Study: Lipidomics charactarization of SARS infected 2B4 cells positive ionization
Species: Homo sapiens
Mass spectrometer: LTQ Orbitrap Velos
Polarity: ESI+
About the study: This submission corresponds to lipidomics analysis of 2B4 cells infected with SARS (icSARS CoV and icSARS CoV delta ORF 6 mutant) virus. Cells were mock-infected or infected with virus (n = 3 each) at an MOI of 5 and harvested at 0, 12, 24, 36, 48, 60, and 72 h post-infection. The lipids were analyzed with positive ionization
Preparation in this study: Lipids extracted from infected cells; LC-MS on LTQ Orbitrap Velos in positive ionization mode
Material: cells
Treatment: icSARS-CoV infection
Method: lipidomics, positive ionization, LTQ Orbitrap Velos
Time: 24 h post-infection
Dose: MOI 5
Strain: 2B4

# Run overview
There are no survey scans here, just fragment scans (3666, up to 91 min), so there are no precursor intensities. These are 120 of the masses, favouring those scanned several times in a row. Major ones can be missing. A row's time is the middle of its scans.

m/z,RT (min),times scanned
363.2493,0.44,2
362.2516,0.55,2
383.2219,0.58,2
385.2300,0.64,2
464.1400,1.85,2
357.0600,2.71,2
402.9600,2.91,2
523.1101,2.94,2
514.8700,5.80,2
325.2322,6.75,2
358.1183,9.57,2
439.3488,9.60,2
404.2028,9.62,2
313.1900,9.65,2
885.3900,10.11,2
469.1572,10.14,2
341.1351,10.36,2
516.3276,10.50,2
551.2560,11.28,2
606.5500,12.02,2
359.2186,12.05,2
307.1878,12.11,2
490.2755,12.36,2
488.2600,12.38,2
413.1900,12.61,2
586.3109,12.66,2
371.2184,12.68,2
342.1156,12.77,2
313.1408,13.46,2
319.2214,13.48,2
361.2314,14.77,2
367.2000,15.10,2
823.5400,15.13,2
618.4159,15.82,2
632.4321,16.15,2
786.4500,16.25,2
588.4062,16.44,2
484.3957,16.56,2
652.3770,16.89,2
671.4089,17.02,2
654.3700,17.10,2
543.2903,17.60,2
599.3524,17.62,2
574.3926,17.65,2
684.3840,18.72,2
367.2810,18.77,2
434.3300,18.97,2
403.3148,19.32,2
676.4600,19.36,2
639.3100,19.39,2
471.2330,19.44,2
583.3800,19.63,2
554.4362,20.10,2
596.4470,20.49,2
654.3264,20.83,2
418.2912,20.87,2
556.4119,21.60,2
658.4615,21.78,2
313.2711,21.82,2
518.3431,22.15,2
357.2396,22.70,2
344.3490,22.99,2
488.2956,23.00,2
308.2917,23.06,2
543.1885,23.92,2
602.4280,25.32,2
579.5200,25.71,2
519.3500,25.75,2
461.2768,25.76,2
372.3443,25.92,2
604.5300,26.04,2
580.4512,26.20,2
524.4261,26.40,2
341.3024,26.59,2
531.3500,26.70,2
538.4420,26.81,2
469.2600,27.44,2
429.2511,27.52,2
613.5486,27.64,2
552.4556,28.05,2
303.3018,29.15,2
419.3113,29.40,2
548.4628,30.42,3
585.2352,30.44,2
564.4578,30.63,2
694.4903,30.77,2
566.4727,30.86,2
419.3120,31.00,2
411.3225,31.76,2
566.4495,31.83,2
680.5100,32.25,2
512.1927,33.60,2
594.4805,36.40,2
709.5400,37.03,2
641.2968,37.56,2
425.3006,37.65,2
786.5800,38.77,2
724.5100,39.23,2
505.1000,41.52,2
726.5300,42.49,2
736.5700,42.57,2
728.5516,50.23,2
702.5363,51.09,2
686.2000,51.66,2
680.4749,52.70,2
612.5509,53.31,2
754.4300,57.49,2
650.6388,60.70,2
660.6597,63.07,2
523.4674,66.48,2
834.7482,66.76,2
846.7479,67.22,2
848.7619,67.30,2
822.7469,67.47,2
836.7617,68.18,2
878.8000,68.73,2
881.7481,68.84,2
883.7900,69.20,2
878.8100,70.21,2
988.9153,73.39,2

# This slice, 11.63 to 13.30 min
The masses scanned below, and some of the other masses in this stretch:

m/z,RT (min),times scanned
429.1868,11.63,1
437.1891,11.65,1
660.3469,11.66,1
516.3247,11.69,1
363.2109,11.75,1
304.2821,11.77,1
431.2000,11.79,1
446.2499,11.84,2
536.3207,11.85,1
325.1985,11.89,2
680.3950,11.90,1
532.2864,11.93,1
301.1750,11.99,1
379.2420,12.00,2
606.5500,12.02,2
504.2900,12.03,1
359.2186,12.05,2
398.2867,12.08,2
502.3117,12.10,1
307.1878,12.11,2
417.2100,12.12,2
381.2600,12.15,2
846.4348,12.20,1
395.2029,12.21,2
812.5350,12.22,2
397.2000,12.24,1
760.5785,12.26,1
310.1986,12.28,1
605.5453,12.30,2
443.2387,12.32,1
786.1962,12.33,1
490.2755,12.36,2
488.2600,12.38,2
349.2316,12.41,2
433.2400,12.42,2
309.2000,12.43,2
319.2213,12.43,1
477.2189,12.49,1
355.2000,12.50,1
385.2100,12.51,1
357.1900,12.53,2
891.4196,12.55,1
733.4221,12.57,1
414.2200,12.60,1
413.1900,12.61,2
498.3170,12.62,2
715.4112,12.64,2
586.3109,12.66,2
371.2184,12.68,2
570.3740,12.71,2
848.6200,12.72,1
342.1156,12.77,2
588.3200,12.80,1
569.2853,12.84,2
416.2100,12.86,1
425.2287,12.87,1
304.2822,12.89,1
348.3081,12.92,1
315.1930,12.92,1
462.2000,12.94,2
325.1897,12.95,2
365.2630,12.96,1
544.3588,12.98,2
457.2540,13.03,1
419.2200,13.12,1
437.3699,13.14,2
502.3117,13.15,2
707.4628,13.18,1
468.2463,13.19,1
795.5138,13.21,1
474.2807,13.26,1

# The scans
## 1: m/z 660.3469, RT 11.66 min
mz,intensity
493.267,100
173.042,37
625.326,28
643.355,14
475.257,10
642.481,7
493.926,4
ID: Composition C39H50NO8+; not identified further. This scan alone may not settle the call.

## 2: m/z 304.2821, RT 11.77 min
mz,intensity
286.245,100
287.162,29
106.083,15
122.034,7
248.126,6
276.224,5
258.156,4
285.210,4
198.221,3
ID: Composition C17H38NO3+; not identified further. This scan alone may not settle the call. Some main peaks are unassigned, so the spectrum may be mixed.

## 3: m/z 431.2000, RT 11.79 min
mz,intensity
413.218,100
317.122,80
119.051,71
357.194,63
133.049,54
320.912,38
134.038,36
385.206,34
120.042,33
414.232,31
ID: Best ion formula, uncertain: C22H32NaO7+. This scan alone may not settle the call. Some main peaks are unassigned, so the spectrum may be mixed.

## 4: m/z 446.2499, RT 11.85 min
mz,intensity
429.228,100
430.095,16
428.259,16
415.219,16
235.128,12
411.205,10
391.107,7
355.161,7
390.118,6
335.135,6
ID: Best ion formula, uncertain: C25H36NO6+. This scan alone may not settle the call.

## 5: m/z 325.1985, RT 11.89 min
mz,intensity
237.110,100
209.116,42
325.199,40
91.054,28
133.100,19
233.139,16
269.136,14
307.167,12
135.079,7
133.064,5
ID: Best ion formula, uncertain: C18H29O5+. This scan alone may not settle the call. Confidence 0.61.
Peak formulas, by exact mass: 325.199: C18H29O5+ precursor; 269.136: C14H21O5+ loss of C4H8; 237.110: C13H17O4+ loss of C5H12O; 209.116: C12H17O3+; 135.079: C9H11O+; 133.100: C10H13+; 133.064: C9H9O+; 91.054: C7H7+

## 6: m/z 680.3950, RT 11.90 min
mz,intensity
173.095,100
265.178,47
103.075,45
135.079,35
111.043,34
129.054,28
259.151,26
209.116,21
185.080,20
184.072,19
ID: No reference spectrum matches. Formula candidates: C36H58NO11+, score 0.59. Top candidate: [M+NH4]+ of C36H54O11. Assuming C36H58NO11+: fragment formulas: 265.178 C16H25O3+, 259.151 C13H23O5+, 209.116 C12H17O3+, 185.080 C9H13O4+, 173.095 C12H13O+, 135.079 C9H11O+, 129.054 C6H9O3+, 111.043 C6H7O2+, 103.075 C5H11O2+.

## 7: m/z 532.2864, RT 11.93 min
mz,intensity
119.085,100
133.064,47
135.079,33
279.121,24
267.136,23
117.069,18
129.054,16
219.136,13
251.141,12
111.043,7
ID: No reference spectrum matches. Formula candidates: C29H42NO8+, score 0.86; C24H47NNaO8S+, score 0.08. Top candidate: [M+NH4]+ of C29H38O8. Assuming C29H42NO8+: peaks explained: 279.121 C15H19O5+, 267.136 C18H19O2+, 251.141 C18H19O+, 219.136 C14H19O2+, 135.079 C9H11O+, 133.064 C9H9O+, 129.054 C6H9O3+, 119.085 C9H11+, 117.069 C9H9+, 111.043 C6H7O2+.

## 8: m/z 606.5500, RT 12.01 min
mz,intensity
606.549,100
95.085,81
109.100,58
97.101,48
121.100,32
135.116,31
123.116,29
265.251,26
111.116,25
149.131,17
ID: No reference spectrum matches. No confident formula. By mass alone: 149.131 C11H17+, 135.116 C10H15+, 123.116 C9H15+, 121.100 C9H13+, 111.116 C8H15+, 109.100 C8H13+, 97.101 C7H13+, 95.085 C7H11+.

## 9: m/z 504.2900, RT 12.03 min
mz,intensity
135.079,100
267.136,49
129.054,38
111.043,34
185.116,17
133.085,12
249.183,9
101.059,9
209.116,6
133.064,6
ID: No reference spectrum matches. Formula candidates: C28H42NO7+, score 0.32. By mass alone: 135.079 C9H11O+, 133.085 C6H13O3+, 129.054 C6H9O3+, 111.043 C6H7O2+, 101.059 C5H9O2+.

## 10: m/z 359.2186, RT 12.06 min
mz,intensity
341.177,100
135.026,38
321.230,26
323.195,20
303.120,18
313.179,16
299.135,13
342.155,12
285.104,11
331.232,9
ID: Composition C22H31O4+; not identified further. This scan alone may not settle the call. Some main peaks are unassigned, so the spectrum may be mixed.

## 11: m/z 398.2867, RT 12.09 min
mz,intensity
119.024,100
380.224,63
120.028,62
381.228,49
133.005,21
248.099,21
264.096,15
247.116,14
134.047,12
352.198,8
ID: Best ion formula, uncertain: C22H40NO5+. This scan alone may not settle the call. Some main peaks are unassigned, so the spectrum may be mixed.

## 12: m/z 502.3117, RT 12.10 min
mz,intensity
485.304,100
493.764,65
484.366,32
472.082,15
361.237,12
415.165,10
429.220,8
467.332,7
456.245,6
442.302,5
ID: Best ion formula, uncertain: C29H44NO6+. This scan alone may not settle the call. Some main peaks are unassigned, so the spectrum may be mixed.

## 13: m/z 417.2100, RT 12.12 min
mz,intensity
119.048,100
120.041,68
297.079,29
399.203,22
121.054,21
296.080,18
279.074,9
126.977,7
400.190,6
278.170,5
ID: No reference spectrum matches. Formula candidates: C19H34N2O6P+, score 0.28.

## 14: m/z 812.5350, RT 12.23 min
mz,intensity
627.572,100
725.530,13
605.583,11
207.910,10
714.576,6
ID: Best ion formula, uncertain: C44H79NO10P+. This scan alone may not settle the call.

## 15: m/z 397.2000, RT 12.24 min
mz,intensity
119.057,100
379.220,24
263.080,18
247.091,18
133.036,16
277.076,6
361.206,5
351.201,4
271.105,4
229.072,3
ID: Best ion formula, uncertain: C22H26FN4O2+. This scan alone may not settle the call.

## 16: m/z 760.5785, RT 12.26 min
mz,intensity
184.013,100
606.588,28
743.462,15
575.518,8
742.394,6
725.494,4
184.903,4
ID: Best ion formula, uncertain: C42H83NO8P+. This scan alone may not settle the call. Confidence 0.88.

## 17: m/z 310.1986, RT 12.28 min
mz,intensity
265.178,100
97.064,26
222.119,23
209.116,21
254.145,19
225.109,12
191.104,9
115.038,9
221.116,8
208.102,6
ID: Best ion formula, uncertain: C17H28NO4+. This scan alone may not settle the call. Confidence 0.80.
Peak formulas, by exact mass: 265.178: C16H25O3+ loss of CH3NO; 225.109: C12H17O4+ loss of C5H11N; 221.116: C13H17O3+ loss of C4H11NO; 209.116: C12H17O3+; 115.038: C5H7O3+; 97.064: C6H9O+

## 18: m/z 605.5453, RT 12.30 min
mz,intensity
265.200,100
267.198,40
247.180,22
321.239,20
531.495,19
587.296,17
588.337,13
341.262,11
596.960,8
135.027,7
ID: Composition C39H73O4+; not identified further. This scan alone may not settle the call.

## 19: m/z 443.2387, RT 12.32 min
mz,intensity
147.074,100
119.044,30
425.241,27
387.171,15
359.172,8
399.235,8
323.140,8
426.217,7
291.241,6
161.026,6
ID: Best ion formula, uncertain: C26H35O6+. This scan alone may not settle the call. Some main peaks are unassigned, so the spectrum may be mixed.

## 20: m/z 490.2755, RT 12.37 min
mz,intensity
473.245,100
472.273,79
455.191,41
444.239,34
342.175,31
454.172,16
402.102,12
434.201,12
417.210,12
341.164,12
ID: Best ion formula, uncertain: C27H40NO7+.

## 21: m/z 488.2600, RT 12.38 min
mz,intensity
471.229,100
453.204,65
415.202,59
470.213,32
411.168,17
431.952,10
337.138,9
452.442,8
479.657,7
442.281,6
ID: Best ion formula, uncertain: C27H38NO7+. This scan alone may not settle the call.

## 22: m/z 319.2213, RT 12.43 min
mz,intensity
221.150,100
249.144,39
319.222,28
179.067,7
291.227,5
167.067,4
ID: Likely formula C18H32O3 ([M+Na]+, ion C18H32NaO3+). This scan alone may not settle the call. Confidence 0.76.
Peak formulas, by exact mass: 319.222: C18H32NaO3+ precursor; 291.227: C17H32NaO2+ loss of CO; 249.144: C13H22NaO3+ loss of C5H10; 221.150: C12H22NaO2+ loss of C6H10O; 179.067: C8H12NaO3+

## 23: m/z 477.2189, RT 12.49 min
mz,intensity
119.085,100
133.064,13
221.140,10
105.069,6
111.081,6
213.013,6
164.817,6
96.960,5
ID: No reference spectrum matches. Formula candidates: C24H33N2O8+, score 0.47. By mass alone: 119.085 C9H11+, 105.069 C8H9+.

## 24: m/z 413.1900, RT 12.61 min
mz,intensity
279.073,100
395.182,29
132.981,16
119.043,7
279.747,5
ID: Best ion formula, uncertain: C22H30NaO6+. Some main peaks are unassigned, so the spectrum may be mixed.

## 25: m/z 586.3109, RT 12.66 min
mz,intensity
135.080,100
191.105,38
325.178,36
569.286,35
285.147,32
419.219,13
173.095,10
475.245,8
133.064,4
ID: Tentatively CC(C)(c1ccc(O)cc1)c1ccc(OCC(O)COc2ccc(C(C)(C)c3ccc(OCC4CO4)cc3)cc2)cc1 or a related isomer (C36H40O6, [M+NH4]+). Confidence 0.50. Likely class: Benzene and substituted derivatives.
Structure candidates for C36H40O6 [M+NH4]+, most likely first: CC(C)(c1ccc(O)cc1)c1ccc(OCC(O)COc2ccc(C(C)(C)c3ccc(OCC4CO4)cc3)cc2)cc1: 0.22; CC1(C)c2ccc(cc2)OCC(O)COc2ccc(cc2)C(C)(C)c2ccc(cc2)OCC(O)COc2ccc1cc2: 0.22; something else: 0.56
Peak formulas, by exact mass: 569.286: C36H41O6+ loss of NH3; 475.245: C30H35O5+; 419.219: C27H31O4+; 325.178: C21H25O3+; 285.147: C18H21O3+; 191.105: C12H15O2+; 173.095: C12H13O+; 135.080: C9H11O+

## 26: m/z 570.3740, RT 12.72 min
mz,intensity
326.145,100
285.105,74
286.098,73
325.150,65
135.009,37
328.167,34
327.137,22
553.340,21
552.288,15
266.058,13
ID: Best ion formula, uncertain: C34H52NO6+. Another ion of the same compound would help confirm this.

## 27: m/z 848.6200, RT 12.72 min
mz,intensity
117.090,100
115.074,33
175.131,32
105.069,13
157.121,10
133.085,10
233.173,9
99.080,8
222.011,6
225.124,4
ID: Likely CC(O)COC(C)COC(C)COC(C)COC(C)COC(C)COC(C)COC(C)COC(C)COC(C)COC(C)COC(C)COC(C)COC(C)CO (C42H86O15, [M+NH4]+). Confidence 0.71. Likely class: Organooxygen compounds.
Structure candidates for C42H86O15 [M+NH4]+, most likely first: CC(O)COC(C)COC(C)COC(C)COC(C)COC(C)COC(C)COC(C)COC(C)COC(C)COC(C)COC(C)COC(C)COC(C)CO: 0.71; OCCCOCCCOCCCOCCCOCCCOCCCOCCCOCCCOCCCOCCCOCCCOCCCOCCCOCCCO: 0.05; something else: 0.24
Peak formulas, by exact mass: 233.173: C12H25O4+; 175.131: C9H19O3+; 157.121: C9H17O2+; 133.085: C6H13O3+; 117.090: C6H13O2+; 115.074: C6H11O2+; 105.069: C8H9+; 99.080: C6H11O+

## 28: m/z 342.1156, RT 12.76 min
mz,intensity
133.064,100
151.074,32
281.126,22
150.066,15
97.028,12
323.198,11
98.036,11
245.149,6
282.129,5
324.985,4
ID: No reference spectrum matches. Formula candidates: C15H20NO8+, score 0.34; C16H24NO3S2+, score 0.11. By mass alone: 97.028 C5H5O2+.

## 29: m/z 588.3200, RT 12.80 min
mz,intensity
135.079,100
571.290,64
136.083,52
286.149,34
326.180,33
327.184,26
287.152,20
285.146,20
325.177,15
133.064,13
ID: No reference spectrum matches. No confident formula. By mass alone: 135.079 C9H11O+.

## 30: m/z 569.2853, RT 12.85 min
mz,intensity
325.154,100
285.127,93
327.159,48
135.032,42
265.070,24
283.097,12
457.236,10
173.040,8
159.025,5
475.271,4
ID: Best ion formula, uncertain: C36H41O6+. This scan alone may not settle the call.

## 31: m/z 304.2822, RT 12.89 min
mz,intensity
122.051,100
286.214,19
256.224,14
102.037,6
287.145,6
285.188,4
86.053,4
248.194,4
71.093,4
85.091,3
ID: Best ion formula, uncertain: C17H38NO3+. This scan alone may not settle the call. Some main peaks are unassigned, so the spectrum may be mixed.

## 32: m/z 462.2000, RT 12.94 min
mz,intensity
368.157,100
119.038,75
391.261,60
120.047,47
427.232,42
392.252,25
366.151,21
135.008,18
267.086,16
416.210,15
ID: Best ion formula, uncertain: C26H28N3O5+. This scan alone may not settle the call.

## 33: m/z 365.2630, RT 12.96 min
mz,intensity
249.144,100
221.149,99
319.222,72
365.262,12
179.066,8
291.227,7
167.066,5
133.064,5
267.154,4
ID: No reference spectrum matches. Formula candidates: C20H38NaO4+, score 0.10. Precursor loses C2H6O to 319.222.

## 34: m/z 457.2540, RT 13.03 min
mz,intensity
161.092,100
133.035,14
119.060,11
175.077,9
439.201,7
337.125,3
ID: Best ion formula, uncertain: C27H37O6+. This scan alone may not settle the call. Some main peaks are unassigned, so the spectrum may be mixed.

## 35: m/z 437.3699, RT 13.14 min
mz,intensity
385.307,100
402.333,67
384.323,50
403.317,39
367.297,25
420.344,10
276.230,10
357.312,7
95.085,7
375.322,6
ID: Best ion formula, uncertain: C26H49N2O3+. This scan alone may not settle the call.

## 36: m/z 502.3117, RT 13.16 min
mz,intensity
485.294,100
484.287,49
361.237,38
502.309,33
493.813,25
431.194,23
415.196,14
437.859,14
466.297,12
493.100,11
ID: Best ion formula, uncertain: C29H44NO6+. This scan alone may not settle the call.

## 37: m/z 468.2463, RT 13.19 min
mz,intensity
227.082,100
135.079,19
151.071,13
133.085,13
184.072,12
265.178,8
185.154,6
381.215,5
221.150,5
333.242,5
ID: Tentatively CCCCOCC(O)COc1ccc(C(C)(C)c2ccc(OCC(O)CCl)cc2)cc1 or a related isomer (C25H35ClO5, [M+NH4]+). Confidence 0.51. Likely class: Benzene and substituted derivatives.
Structure candidates for C25H35ClO5 [M+NH4]+, most likely first: CCCCOCC(O)COc1ccc(C(C)(C)c2ccc(OCC(O)CCl)cc2)cc1: 0.33; something else: 0.67
Peak formulas, by exact mass: 381.215: C22H34ClO3+ loss of C3H5NO2; 265.178: C16H25O3+; 227.082: C12H16ClO2+; 184.072: C6H15ClNO3+; 135.079: C9H11O+

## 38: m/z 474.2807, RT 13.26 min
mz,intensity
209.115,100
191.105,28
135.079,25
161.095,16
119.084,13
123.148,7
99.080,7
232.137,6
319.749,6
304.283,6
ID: Likely formula C27H36O6 ([M+NH4]+, ion C27H40NO6+). Confidence 0.83. Likely class: Benzene and substituted derivatives.
Peak formulas, by exact mass: 209.115: C12H17O3+; 191.105: C12H15O2+; 161.095: C11H13O+; 135.079: C9H11O+; 119.084: C9H11+; 99.080: C6H11O+

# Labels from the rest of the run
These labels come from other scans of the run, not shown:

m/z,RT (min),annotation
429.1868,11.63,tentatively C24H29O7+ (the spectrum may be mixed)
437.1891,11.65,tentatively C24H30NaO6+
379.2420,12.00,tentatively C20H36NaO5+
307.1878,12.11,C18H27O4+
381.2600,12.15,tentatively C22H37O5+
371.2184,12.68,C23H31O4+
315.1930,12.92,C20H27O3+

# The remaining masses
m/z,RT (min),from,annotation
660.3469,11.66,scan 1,probably C39H50NO8+
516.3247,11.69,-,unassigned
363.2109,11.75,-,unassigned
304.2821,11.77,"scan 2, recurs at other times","probably C17H38NO3+ (the spectrum may be mixed) (perhaps background, or a peak's tail)"
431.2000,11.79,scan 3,tentatively C22H32NaO7+ (the spectrum may be mixed)
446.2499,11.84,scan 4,tentatively C25H36NO6+
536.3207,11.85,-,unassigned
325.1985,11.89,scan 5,tentatively C18H29O5+
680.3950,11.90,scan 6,unassigned
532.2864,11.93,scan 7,unassigned
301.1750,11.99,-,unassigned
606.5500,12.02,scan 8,unassigned
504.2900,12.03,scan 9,unassigned
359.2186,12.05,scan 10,probably C22H31O4+ (the spectrum may be mixed)
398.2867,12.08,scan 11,tentatively C22H40NO5+ (the spectrum may be mixed)
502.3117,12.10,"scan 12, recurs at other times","tentatively C29H44NO6+ (the spectrum may be mixed) (perhaps background, or a peak's tail)"
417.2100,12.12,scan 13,unassigned
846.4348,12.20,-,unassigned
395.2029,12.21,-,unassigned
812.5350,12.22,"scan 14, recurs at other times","tentatively C44H79NO10P+ (perhaps background, or a peak's tail)"
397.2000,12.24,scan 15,tentatively C22H26FN4O2+
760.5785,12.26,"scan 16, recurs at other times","tentatively C42H83NO8P+ (perhaps background, or a peak's tail)"
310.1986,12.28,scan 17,tentatively C17H28NO4+
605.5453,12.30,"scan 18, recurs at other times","probably C39H73O4+ (perhaps background, or a peak's tail)"
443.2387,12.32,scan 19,tentatively C26H35O6+ (the spectrum may be mixed)
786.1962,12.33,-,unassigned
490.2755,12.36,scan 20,tentatively C27H40NO7+
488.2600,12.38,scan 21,tentatively C27H38NO7+
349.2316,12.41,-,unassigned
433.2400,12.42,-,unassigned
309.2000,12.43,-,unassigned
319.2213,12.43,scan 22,probably C18H32O3 [M+Na]+
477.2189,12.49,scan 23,unassigned
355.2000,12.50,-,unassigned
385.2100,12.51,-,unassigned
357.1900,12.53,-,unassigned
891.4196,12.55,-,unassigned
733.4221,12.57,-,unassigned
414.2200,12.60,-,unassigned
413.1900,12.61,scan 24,tentatively C22H30NaO6+ (the spectrum may be mixed)
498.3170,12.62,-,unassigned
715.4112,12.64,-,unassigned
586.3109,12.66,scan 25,"tentatively CC(C)(c1ccc(O)cc1)c1ccc(OCC(O)COc2ccc(C(C)(C)c3ccc(OCC4CO4)cc3)cc2)cc1 or an isomer, C36H40O6 [M+NH4]+, usually a lab contaminant"
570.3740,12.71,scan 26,tentatively C34H52NO6+
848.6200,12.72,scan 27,"likely CC(O)COC(C)COC(C)COC(C)COC(C)COC(C)COC(C)COC(C)COC(C)COC(C)COC(C)COC(C)COC(C)COC(C)CO, C42H86O15 [M+NH4]+, usually a lab contaminant"
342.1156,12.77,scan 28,unassigned
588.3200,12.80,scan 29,unassigned
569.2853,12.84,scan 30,tentatively C36H41O6+
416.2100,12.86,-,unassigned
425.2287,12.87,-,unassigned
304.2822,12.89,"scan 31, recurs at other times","tentatively C17H38NO3+ (the spectrum may be mixed) (perhaps background, or a peak's tail)"
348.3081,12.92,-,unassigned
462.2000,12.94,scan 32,tentatively C26H28N3O5+
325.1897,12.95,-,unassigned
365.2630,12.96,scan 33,unassigned
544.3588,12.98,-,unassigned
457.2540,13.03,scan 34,tentatively C27H37O6+ (the spectrum may be mixed)
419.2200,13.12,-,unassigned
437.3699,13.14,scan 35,tentatively C26H49N2O3+
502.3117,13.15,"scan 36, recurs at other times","tentatively C29H44NO6+ (perhaps background, or a peak's tail)"
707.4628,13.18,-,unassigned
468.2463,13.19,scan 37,"tentatively CCCCOCC(O)COc1ccc(C(C)(C)c2ccc(OCC(O)CCl)cc2)cc1 or an isomer, C25H35ClO5 [M+NH4]+, usually a lab contaminant"
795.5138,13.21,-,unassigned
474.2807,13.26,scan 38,probably C27H36O6 [M+NH4]+